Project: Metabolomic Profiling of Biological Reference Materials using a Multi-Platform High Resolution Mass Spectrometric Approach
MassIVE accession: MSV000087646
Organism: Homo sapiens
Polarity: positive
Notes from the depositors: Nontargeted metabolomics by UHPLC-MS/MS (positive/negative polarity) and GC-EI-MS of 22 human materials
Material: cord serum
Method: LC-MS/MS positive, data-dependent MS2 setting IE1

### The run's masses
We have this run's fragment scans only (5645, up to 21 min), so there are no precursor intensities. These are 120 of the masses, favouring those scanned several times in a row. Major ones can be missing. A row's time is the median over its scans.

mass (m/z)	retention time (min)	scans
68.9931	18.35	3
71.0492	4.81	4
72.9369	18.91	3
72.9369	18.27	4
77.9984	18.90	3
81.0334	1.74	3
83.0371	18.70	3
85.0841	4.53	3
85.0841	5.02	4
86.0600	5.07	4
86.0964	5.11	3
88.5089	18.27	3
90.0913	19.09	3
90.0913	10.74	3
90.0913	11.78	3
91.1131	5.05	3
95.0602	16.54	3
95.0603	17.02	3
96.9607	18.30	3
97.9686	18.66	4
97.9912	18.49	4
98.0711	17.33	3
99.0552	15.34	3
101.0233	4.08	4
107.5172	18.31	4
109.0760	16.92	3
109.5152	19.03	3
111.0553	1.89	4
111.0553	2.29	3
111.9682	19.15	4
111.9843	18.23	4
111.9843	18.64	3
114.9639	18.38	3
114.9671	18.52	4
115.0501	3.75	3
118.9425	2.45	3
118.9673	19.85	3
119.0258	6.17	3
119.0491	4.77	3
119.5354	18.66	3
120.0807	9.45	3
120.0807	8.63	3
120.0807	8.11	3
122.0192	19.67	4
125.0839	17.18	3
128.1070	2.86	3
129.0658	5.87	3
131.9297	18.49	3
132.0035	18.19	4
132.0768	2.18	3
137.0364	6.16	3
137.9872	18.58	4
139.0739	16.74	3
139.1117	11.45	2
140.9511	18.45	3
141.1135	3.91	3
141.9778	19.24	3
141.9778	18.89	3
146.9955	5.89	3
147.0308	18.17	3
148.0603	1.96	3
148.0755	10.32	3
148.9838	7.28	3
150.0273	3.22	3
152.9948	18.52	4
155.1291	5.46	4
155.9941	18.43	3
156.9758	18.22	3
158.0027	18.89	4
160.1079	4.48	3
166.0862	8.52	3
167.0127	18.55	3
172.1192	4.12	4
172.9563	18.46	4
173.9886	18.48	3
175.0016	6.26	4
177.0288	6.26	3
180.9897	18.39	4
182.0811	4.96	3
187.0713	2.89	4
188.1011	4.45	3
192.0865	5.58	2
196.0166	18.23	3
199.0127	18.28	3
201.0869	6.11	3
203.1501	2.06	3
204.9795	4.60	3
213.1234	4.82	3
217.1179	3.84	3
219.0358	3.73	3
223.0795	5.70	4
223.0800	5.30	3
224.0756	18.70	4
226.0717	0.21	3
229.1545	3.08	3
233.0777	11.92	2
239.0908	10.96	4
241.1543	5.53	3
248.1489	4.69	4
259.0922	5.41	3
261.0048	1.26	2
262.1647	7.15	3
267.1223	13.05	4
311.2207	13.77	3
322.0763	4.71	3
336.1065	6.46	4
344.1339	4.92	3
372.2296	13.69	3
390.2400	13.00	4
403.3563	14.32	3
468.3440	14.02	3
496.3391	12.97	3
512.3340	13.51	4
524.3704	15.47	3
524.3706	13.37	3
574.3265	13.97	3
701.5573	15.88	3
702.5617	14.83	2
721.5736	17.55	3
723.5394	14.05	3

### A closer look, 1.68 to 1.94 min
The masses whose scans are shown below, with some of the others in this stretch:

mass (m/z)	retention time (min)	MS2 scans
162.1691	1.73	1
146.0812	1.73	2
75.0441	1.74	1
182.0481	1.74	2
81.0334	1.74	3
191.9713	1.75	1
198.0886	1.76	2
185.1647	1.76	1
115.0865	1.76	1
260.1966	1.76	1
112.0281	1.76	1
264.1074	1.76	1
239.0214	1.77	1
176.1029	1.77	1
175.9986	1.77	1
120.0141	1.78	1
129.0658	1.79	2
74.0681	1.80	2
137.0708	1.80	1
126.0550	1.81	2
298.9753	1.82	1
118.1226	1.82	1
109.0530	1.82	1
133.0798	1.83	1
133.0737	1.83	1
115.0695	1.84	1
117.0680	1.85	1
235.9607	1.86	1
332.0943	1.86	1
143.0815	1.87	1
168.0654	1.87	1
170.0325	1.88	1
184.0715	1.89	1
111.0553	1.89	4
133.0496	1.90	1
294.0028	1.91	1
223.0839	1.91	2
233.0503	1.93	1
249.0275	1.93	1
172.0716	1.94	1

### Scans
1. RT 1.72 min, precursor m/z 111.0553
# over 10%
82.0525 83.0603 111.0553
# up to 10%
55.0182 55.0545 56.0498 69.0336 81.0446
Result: Ion formula C5H7N2O+; adduct and structure open. Class: Azoles.
Assigned peaks: 55.0545: C4H7+ loss of CN2O; 83.0603: C4H7N2+ loss of CO; 111.0553: C5H7N2O+ (precursor)

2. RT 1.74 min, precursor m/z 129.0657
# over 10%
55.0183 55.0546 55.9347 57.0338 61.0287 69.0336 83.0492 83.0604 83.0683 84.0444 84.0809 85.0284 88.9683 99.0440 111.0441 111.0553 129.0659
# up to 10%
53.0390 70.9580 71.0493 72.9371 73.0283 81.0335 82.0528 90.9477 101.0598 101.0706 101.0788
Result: C5H9N2O2+; most likely C5H8N2O2 as [M+H]+. No structure assigned.
Assigned peaks: 55.0183: C3H3O+ loss of C2H6N2O; 55.0546: C4H7+ loss of CH2N2O2; 57.0338: C3H5O+ loss of C2H4N2O; 61.0287: C2H5O2+ loss of C3H4N2; 69.0336: C4H5O+ loss of CH4N2O; 71.0493: C4H7O+ loss of CH2N2O; 73.0283: C3H5O2+ loss of C2H4N2; 83.0604: C4H7N2+ loss of CH2O2; 84.0444: C4H6NO+ loss of CH3NO; 85.0284: C4H5O2+ loss of CH4N2; 111.0553: C5H7N2O+ loss of H2O; 129.0659: C5H9N2O2+ (precursor)
Structure candidates for C5H8N2O2 [M+H]+, most likely first: 2-(1H-imidazol-5-yl)ethane-1,1-diol, OC(O)Cc1cnc[nH]1, p=44%; something else, p=56%

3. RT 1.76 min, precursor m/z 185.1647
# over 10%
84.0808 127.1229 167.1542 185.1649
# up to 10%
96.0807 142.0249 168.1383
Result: Ion formula C10H21N2O+; adduct and structure open.
Assigned peaks: 84.0808: C5H10N+ loss of C5H11NO; 96.0807: C6H10N+ loss of C4H11NO; 127.1229: C7H15N2+ loss of C3H6O; 167.1542: C10H19N2+ loss of H2O; 185.1649: C10H21N2O+ (precursor)

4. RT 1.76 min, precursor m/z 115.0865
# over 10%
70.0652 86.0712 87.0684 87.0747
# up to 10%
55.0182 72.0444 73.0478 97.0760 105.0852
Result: C5H11N2O+; most likely C5H10N2O as [M+H]+. No structure assigned. Class: Carboxylic acids and derivatives.
Assigned peaks: 70.0652: C4H8N+ loss of CH3NO; 72.0444: C3H6NO+ loss of C2H5N; 97.0760: C5H9N2+ loss of H2O
Structure candidates, most likely first: Ornithine, NCCCC(N)C(=O)O as [M+H-H2O]+, p=12%; prolinamide, NC(=O)C1CCCN1 as [M+H]+, p=9%; 3-aminopiperidin-2-one, NC1CCCNC1=O as [M+H]+, p=8%; something else, p=71%

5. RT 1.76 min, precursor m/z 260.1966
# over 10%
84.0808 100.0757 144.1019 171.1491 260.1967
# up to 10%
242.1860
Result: C12H26N3O3+; most likely C12H25N3O3 as [M+H]+. No structure assigned. Class: Carboxylic acids and derivatives.
Assigned peaks: 84.0808: C5H10N+ loss of C7H16N2O3; 100.0757: C5H10NO+ loss of C7H16N2O2; 144.1019: C7H14NO2+ loss of C5H12N2O; 171.1491: C9H19N2O+ loss of C3H7NO2; 260.1967: C12H26N3O3+ (precursor)
Structure candidates for C12H25N3O3 [M+H]+, most likely first: CC(=O)NCCCNCCCCNCCC(=O)O (in silico), p=22%; something else, p=78%

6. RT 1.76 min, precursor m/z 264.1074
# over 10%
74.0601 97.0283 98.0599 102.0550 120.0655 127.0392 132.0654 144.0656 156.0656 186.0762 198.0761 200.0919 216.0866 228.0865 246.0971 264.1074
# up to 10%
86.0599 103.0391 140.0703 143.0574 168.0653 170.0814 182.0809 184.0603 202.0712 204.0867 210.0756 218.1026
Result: Ion formula C10H18NO7+; adduct and structure open.
Assigned peaks: 74.0601: C3H8NO+ loss of C7H10O6; 86.0599: C4H8NO+ loss of C6H10O6; 97.0283: C5H5O2+ loss of C5H13NO5; 98.0599: C5H8NO+ loss of C5H10O6; 102.0550: C4H8NO2+ loss of C6H10O5; 103.0391: C4H7O3+ loss of C6H11NO4; 120.0655: C4H10NO3+ loss of C6H8O4; 127.0392: C6H7O3+ loss of C4H11NO4; 132.0654: C5H10NO3+ loss of C5H8O4; 140.0703: C7H10NO2+ loss of C3H8O5; 144.0656: C6H10NO3+ loss of C4H8O4; 156.0656: C7H10NO3+ loss of C3H8O4; 170.0814: C8H12NO3+ loss of C2H6O4; 182.0809: C9H12NO3+; 184.0603: C8H10NO4+; 186.0762: C8H12NO4+ loss of C2H6O3; 198.0761: C9H12NO4+; 200.0919: C9H14NO4+ loss of CH2O2 + H2O; 202.0712: C8H12NO5+ loss of C2H6O2; 204.0867: C8H14NO5+ loss of C2H4O2; 210.0756: C10H12NO4+ loss of 3 H2O; 216.0866: C9H14NO5+ loss of CH4O2; 218.1026: C9H16NO5+ loss of CH2O2; 228.0865: C10H14NO5+ loss of 2 H2O; 246.0971: C10H16NO6+ loss of H2O; 264.1074: C10H18NO7+ (precursor)

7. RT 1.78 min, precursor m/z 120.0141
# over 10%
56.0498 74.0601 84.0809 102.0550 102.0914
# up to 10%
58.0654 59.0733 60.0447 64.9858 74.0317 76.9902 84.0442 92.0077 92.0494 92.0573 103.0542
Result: No formula scored well. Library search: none.

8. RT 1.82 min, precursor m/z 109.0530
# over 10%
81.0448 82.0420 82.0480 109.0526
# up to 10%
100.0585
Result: Precursor loses HCN to 82.0420. No formula scored well. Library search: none.

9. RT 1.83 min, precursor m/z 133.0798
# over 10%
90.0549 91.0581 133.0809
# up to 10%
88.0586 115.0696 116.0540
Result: Ion formula C4H10N3O2+; adduct and structure open. The selected precursor is its M+1 isotope peak.

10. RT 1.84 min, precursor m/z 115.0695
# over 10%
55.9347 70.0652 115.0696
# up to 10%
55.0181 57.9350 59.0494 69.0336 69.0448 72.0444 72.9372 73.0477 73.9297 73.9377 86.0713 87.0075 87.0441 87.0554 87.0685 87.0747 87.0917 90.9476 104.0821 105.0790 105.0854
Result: Ion formula C4H8N3O+; adduct and structure open. The selected precursor is its M+1 isotope peak.

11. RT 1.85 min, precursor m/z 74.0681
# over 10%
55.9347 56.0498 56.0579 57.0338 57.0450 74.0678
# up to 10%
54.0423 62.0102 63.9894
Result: Ion formula C4H9O+; adduct and structure open. The selected precursor is its M+1 isotope peak.

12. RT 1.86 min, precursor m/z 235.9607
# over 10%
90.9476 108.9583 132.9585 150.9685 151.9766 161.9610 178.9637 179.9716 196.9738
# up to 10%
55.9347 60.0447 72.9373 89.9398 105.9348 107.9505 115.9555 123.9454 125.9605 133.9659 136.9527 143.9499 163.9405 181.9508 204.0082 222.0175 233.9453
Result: Reads as inorganic or metal-containing ion.

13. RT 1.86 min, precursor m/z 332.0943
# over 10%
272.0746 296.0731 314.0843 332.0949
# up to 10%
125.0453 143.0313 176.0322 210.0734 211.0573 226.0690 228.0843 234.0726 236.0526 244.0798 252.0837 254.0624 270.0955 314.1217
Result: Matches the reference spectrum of N-acetylneuraminate. Formula C11H19NO9, ion [M+Na]+, structure CC(=O)NC1C(O)CC(O)(C(=O)O)OC1C(O)C(O)CO. Class: Organic oxygen compounds > Organooxygen compounds.
Assigned peaks: 143.0313: C4H8NaO4+ loss of C7H11NO5; 210.0734: C8H13NNaO4+ loss of C3H6O5; 211.0573: C8H12NaO5+ loss of C3H7NO4; 226.0690: C8H13NNaO5+ loss of C3H6O4; 228.0843: C8H15NNaO5+ loss of C3H4O4; 244.0798: C8H15NNaO6+ loss of C3H4O3; 252.0837: C10H15NNaO5+ loss of CH4O4; 254.0624: C9H13NNaO6+ loss of C2H6O3; 270.0955: C10H17NNaO6+ loss of CH2O3; 272.0746: C9H15NNaO7+ loss of C2H4O2; 314.0843: C11H17NNaO8+ loss of H2O; 332.0949: C11H19NNaO9+ (precursor)

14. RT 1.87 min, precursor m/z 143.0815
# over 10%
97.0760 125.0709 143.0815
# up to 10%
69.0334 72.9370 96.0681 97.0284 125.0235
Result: C6H11N2O2+; most likely C6H10N2O2 as [M+H]+. No structure assigned.
Assigned peaks: 97.0760: C5H9N2+ loss of CH2O2; 125.0709: C6H9N2O+ loss of H2O; 143.0815: C6H11N2O2+ (precursor)
Structure candidates for C6H10N2O2 [M+H]+, most likely first: [5-(hydrazinylmethyl)furan-2-yl]methanol, NNCc1ccc(CO)o1, p=10%; 1-(1-methylimidazol-4-yl)ethane-1,2-diol, Cn1cnc(C(O)CO)c1, p=9%; something else, p=81%

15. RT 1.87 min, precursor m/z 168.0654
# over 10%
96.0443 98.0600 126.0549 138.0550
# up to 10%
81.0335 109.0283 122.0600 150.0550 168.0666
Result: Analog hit: N-acetylglucosamine | CC(=O)NC1C(O)OC(CO)C(O)C1O | [M+H-2H2O]+ | delta -18.0106 | -H2O. 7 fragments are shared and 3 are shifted. That gives C8H10NO3+. The formula is firmer than the structure.
Assigned peaks: 81.0335: C5H5O+ loss of C3H5NO2; 96.0443: C5H6NO+ loss of C3H4O2; 98.0600: C5H8NO+ loss of C3H2O2; 109.0283: C6H5O2+ loss of C2H5NO; 126.0549: C6H8NO2+ loss of C2H2O; 138.0550: C7H8NO2+ loss of CH2O; 150.0550: C8H8NO2+ loss of H2O; 168.0666: C8H10NO3+ (precursor)

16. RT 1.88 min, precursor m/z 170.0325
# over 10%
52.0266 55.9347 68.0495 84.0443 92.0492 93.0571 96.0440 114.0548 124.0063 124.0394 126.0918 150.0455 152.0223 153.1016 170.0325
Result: Ion formula probably C4H9KN3O2+. Another ion of the same compound would help confirm this.

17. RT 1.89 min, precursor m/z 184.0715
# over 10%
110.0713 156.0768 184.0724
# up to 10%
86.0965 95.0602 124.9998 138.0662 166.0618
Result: Likely 2-formamido-3-(1H-imidazol-5-yl)propanoic acid, O=CNC(Cc1cnc[nH]1)C(=O)O (C7H9N3O3, [M+H]+). Class: Carboxylic acids and derivatives.
Assigned peaks: 110.0713: C5H8N3+ histidine immonium; 138.0662: C6H8N3O+ loss of CH2O2; 156.0768: C6H10N3O2+ loss of CO; 166.0618: C7H8N3O2+ loss of H2O; 184.0724: C7H10N3O3+ (precursor)
Structure candidates for C7H9N3O3 [M+H]+, most likely first: 2-formamido-3-(1H-imidazol-5-yl)propanoic acid, O=CNC(Cc1cnc[nH]1)C(=O)O, p=75%; something else, p=25%

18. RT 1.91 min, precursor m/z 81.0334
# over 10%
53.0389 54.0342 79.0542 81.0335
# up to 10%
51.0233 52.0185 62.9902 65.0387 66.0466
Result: Ion formula C5H5O+; adduct and structure open.

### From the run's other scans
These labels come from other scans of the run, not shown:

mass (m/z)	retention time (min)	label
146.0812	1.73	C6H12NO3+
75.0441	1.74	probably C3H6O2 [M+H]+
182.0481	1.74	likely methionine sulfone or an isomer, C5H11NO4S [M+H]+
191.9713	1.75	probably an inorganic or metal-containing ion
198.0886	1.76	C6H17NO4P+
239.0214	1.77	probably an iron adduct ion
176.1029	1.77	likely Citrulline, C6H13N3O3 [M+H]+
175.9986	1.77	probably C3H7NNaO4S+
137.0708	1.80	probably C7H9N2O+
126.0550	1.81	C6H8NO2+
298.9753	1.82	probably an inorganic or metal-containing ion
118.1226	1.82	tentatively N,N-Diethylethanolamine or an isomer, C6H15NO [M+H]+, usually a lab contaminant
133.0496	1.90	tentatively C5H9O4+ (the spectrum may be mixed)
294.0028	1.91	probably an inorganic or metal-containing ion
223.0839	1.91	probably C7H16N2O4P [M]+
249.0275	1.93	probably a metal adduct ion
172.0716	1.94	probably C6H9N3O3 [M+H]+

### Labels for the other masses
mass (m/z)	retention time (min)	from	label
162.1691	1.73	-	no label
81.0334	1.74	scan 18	probably C5H5O+
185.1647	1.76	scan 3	C10H21N2O+
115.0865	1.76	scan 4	probably C5H10N2O [M+H]+
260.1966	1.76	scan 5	probably C12H25N3O3 [M+H]+
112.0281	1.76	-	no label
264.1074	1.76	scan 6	C10H18NO7+
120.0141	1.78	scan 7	no label
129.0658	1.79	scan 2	probably C5H8N2O2 [M+H]+
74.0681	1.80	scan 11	perhaps an isotope peak of C4H9O+
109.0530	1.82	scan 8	no label
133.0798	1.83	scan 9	perhaps an isotope peak of C4H10N3O2+
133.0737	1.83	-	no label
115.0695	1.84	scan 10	perhaps an isotope peak of C4H8N3O+
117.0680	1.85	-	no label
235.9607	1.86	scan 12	probably an inorganic or metal-containing ion
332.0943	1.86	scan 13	putatively N-acetylneuraminate, C11H19NO9 [M+Na]+
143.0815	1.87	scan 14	probably C6H10N2O2 [M+H]+
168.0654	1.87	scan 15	C8H10NO3+
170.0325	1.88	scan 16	tentatively C4H9KN3O2+
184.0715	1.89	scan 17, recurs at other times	likely 2-formamido-3-(1H-imidazol-5-yl)propanoic acid, C7H9N3O3 [M+H]+ (perhaps background, or a peak's tail)
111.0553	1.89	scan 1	C5H7N2O+
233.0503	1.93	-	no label